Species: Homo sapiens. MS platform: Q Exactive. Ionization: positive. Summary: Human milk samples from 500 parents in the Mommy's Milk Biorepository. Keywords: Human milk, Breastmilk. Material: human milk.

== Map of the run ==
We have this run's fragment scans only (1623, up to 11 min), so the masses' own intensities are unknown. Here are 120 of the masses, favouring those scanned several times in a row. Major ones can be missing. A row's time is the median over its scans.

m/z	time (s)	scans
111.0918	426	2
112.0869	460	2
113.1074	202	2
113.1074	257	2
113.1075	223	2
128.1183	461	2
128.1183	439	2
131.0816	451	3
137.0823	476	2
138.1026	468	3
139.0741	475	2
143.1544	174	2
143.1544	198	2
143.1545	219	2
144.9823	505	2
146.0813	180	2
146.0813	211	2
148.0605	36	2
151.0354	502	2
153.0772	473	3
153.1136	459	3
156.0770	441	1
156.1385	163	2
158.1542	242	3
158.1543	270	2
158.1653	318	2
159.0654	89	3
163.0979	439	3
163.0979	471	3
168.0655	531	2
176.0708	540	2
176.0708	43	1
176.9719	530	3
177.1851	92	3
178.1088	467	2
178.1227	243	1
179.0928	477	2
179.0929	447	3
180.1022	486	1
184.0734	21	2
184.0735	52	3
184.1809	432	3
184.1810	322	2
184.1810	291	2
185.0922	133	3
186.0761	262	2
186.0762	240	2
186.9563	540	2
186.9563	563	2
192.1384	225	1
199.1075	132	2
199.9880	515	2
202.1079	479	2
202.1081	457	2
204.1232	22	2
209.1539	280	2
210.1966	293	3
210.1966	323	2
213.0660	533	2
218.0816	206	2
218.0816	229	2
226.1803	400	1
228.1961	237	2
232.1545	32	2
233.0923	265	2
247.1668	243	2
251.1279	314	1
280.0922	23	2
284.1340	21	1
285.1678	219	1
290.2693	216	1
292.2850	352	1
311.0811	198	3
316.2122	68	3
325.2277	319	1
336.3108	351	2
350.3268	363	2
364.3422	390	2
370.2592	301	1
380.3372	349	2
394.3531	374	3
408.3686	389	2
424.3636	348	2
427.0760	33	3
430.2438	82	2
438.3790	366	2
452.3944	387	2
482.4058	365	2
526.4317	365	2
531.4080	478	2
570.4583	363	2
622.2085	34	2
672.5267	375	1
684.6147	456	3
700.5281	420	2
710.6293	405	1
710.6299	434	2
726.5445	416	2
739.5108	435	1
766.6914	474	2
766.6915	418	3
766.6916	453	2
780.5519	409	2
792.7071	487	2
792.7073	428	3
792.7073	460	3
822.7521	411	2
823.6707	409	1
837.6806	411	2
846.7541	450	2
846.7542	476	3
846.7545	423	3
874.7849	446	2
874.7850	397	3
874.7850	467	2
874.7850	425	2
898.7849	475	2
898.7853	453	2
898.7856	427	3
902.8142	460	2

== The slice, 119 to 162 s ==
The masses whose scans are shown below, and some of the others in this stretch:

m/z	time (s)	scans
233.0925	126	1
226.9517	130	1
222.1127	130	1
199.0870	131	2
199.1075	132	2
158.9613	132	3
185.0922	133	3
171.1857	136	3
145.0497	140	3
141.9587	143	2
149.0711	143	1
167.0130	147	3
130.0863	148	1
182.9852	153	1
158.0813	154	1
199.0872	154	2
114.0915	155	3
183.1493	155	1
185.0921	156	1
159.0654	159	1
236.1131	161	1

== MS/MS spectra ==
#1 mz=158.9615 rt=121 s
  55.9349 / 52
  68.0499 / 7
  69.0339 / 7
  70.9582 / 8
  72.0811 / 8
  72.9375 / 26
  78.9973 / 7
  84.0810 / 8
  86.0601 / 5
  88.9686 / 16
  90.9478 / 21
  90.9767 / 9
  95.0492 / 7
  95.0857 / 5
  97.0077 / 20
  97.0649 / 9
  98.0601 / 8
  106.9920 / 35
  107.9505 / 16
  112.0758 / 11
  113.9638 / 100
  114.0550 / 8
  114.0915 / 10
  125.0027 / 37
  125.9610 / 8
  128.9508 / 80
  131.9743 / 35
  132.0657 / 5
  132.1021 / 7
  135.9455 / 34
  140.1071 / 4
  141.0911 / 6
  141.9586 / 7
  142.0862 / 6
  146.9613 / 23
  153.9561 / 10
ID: Likely salt cluster ion. Confidence 0.80.

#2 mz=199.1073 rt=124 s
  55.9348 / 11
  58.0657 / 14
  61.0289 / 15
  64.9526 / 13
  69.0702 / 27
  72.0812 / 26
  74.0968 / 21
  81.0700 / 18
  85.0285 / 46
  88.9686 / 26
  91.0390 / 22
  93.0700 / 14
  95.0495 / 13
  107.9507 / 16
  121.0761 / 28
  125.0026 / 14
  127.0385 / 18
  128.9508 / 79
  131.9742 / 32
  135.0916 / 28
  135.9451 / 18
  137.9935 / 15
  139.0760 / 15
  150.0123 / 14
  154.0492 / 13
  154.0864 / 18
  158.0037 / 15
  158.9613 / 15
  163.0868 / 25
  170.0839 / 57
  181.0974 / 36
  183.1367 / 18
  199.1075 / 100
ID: Losses from the precursor: H2O to 181.0974, 2 H2O to 163.0868, CH3NO to 154.0864, CH2O2 + H2O to 135.0916. Tentative composition C9H15N2O3+. Confidence 0.52.

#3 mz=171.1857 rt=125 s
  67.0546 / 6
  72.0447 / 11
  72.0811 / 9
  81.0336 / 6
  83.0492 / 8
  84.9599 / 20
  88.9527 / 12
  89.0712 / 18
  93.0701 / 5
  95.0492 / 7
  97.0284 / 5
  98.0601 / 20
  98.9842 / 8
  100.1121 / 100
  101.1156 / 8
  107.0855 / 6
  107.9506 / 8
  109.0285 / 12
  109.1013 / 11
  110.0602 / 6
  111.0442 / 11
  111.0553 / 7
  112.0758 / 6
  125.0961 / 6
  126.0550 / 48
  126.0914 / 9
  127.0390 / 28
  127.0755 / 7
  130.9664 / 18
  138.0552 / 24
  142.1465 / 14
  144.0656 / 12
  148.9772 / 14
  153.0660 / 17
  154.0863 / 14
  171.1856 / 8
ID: C10H23N2+; most likely C10H22N2 as [M+H]+. No structure assigned. Much of the strong signal is not assigned to this ion.

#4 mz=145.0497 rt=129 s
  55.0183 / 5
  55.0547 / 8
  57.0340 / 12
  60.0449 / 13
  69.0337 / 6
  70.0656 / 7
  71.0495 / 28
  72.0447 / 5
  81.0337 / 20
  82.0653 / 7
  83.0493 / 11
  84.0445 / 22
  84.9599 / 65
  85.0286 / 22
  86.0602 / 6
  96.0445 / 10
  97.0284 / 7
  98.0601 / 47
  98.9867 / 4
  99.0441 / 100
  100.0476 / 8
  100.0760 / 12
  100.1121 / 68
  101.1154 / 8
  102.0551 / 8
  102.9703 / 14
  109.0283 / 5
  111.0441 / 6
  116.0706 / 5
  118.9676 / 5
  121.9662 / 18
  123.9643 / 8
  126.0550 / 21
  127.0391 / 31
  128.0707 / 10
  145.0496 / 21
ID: Losses from the precursor: H2O to 127.0391, CH2O2 to 99.0441, C2H4O2 to 85.0286, C2H2O3 to 71.0495. Composition C6H9O4+; not identified further.

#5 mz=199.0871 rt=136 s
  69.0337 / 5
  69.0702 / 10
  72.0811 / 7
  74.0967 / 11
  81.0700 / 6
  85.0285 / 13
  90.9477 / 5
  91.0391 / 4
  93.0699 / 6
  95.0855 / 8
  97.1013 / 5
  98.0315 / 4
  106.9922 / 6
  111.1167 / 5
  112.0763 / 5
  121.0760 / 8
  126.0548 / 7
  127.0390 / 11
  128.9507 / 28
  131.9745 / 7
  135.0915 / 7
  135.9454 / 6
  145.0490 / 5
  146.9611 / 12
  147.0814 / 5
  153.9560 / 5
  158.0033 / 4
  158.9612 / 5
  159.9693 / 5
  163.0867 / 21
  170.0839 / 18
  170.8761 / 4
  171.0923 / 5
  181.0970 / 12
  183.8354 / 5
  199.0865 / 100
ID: Losses from the precursor: CO to 171.0923. By mass alone: 135.0915 C8H11N2+, 121.0760 C7H9N2+, 95.0855 C7H11+, 93.0699 C7H9+, 69.0702 C5H9+. No formula scored well. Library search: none.

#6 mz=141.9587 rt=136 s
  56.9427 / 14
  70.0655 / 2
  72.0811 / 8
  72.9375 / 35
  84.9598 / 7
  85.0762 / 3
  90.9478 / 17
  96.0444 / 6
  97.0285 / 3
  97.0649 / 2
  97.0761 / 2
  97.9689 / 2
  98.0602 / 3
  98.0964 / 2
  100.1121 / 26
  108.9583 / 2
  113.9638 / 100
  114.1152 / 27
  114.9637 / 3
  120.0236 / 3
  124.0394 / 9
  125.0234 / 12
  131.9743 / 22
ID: Likely inorganic or metal-containing ion. Confidence 0.80.

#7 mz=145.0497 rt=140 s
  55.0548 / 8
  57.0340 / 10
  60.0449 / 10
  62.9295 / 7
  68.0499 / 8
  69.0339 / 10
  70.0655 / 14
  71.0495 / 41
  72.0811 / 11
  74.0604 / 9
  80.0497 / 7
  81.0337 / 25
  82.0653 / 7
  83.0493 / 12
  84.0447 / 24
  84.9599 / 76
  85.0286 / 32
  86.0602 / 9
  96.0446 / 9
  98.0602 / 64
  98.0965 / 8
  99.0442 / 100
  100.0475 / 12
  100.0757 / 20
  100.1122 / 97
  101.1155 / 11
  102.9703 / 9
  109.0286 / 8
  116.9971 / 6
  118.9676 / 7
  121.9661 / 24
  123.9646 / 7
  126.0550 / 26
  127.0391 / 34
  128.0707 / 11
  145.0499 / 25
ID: Losses from the precursor: H2O to 127.0391, CH2O2 to 99.0442, C2H4O2 to 85.0286, C2H2O3 to 71.0495. By mass alone: 127.0391 C6H7O3+, 99.0442 C5H7O2+, 85.0286 C4H5O2+, 81.0337 C5H5O+, 71.0495 C4H7O+. No formula scored well. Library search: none.

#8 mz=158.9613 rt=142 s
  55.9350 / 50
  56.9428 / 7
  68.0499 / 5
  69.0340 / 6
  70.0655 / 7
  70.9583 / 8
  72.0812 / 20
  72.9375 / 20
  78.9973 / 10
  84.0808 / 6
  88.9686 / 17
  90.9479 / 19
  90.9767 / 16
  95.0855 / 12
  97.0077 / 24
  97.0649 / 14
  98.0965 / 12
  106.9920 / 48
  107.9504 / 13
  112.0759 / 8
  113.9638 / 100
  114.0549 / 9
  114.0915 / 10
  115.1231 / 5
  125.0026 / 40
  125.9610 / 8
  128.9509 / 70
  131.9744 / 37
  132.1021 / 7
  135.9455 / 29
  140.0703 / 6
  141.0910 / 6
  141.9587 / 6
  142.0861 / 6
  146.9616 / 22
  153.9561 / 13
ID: Likely salt cluster ion. Confidence 0.80.

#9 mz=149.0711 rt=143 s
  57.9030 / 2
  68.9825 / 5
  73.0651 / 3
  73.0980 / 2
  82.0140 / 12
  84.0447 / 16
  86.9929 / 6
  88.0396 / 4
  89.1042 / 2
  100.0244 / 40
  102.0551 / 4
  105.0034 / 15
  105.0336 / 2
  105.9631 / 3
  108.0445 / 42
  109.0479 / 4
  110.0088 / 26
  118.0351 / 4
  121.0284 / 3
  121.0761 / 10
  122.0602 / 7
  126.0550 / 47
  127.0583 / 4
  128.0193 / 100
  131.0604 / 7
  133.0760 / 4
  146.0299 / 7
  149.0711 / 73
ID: Losses from the precursor: CO to 121.0761. Tentative composition C8H9N2O+. This scan alone may not settle the call. Much of the strong signal is not assigned to this ion.

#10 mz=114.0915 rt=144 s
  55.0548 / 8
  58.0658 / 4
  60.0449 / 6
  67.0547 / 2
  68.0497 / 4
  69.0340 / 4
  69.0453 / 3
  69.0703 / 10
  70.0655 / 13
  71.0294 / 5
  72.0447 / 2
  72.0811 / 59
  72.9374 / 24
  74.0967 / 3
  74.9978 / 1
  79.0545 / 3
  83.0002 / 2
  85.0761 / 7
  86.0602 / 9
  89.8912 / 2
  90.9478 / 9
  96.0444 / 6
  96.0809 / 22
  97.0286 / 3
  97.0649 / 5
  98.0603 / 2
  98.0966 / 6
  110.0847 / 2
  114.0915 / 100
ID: Losses from the precursor: H2O to 96.0809, C2H4 to 86.0602, C2H2O to 72.0811, CH3NO to 69.0703. C6H12NO+; most likely C6H11NO as [M+H]+. No structure assigned. Confidence 0.85.
Possible structures for C6H11NO [M+H]+ (probability):
- 3-iminohexan-2-one, CCCC(=N)C(C)=O (8%)
- 2-Acetylpyrrolidine, CC(=O)C1CCCN1 (5%)
- 5-iminohexan-2-one, CC(=N)CCC(C)=O (3%)
- not listed (84%)

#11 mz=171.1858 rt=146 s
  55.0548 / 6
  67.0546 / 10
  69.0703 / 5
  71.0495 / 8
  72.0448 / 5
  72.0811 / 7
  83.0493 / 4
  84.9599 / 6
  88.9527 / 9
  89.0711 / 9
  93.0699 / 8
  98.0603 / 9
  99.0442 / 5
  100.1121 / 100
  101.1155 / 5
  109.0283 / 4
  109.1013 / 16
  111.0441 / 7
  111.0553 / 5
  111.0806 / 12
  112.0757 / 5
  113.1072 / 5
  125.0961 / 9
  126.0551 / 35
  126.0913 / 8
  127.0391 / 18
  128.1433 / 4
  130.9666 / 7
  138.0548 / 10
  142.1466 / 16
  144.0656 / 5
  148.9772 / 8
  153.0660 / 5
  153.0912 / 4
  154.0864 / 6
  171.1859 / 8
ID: C10H23N2+; most likely C10H22N2 as [M+H]+. No structure assigned. Confidence 0.90.

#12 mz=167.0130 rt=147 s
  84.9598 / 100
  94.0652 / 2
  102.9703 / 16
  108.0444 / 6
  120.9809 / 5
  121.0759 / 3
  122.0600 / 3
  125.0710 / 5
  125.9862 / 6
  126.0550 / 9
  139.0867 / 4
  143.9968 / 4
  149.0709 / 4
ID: Probably not a sample metabolite as such: calcium adduct ion, CaC5H7N2O2+. Confidence 0.65.

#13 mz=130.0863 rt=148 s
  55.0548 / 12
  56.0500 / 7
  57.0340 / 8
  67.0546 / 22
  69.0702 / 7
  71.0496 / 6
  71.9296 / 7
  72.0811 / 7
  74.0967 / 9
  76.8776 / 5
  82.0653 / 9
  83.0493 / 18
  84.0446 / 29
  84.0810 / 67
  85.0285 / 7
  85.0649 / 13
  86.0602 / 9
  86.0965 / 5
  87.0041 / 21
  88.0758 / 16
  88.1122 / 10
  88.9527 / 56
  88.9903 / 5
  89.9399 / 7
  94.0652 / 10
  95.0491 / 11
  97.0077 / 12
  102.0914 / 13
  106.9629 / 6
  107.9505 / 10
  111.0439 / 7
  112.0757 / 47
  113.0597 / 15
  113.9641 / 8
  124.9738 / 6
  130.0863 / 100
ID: Losses from the precursor: H2O to 112.0757, C2H2O to 88.0758, CH2O2 to 84.0810, C2H6O to 84.0446. C6H12NO2+; most likely C6H11NO2 as [M+H]+. No structure assigned. Confidence 0.82.

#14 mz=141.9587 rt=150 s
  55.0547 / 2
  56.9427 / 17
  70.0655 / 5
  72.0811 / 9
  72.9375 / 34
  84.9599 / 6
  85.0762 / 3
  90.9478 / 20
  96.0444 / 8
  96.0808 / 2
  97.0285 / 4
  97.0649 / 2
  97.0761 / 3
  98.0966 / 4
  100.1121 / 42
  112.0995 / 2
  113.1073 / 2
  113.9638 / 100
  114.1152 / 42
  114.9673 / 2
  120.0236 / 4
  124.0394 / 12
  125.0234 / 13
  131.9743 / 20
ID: Likely inorganic or metal-containing ion. Confidence 0.80.

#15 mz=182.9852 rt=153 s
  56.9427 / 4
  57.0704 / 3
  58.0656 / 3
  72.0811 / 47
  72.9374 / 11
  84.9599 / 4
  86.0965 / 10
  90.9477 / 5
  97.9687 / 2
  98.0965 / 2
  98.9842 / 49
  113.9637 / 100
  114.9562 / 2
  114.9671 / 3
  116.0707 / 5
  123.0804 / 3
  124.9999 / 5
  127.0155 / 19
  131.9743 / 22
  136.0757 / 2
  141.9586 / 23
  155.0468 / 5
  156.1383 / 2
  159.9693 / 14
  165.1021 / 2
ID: Likely inorganic or metal-containing ion. Confidence 0.80.

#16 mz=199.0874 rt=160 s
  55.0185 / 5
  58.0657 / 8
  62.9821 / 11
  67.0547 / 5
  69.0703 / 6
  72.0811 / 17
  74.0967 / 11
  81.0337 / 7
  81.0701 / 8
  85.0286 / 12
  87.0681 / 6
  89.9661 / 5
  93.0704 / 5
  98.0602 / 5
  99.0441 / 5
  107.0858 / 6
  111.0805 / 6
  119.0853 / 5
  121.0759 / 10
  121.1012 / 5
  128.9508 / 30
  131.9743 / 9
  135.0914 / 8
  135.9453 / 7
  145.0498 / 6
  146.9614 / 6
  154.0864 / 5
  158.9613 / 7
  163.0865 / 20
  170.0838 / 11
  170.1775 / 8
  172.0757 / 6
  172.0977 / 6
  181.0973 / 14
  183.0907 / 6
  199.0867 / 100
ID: Losses from the precursor: HCN to 172.0757. Tentative composition C12H11N2O+. This scan alone may not settle the call.

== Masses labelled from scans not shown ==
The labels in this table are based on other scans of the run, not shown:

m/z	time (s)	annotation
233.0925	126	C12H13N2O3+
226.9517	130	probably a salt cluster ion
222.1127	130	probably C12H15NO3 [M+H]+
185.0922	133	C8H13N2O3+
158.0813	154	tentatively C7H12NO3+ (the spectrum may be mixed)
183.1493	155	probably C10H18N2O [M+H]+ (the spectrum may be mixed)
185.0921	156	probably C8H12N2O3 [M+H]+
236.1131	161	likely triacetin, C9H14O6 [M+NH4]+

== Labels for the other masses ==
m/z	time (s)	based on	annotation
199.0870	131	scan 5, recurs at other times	unlabelled (perhaps background, or a peak's tail)
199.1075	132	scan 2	tentatively C9H15N2O3+
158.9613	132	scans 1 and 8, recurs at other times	probably a salt cluster ion (perhaps background, or a peak's tail)
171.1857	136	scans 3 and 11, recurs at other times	probably C10H22N2 [M+H]+ (the spectrum may be mixed) (perhaps background, or a peak's tail)
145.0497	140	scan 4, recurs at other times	probably C6H9O4+ (perhaps background, or a peak's tail)
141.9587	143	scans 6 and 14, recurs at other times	probably an inorganic or metal-containing ion (perhaps background, or a peak's tail)
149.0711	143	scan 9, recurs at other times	tentatively C8H9N2O+ (the spectrum may be mixed) (perhaps background, or a peak's tail)
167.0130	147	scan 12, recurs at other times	probably a calcium adduct ion (perhaps background, or a peak's tail)
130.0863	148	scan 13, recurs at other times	probably C6H11NO2 [M+H]+ (perhaps background, or a peak's tail)
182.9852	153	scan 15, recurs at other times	probably an inorganic or metal-containing ion (perhaps background, or a peak's tail)
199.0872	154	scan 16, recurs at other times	tentatively C12H11N2O+ (perhaps background, or a peak's tail)
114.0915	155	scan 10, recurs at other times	probably C6H11NO [M+H]+ (perhaps background, or a peak's tail)
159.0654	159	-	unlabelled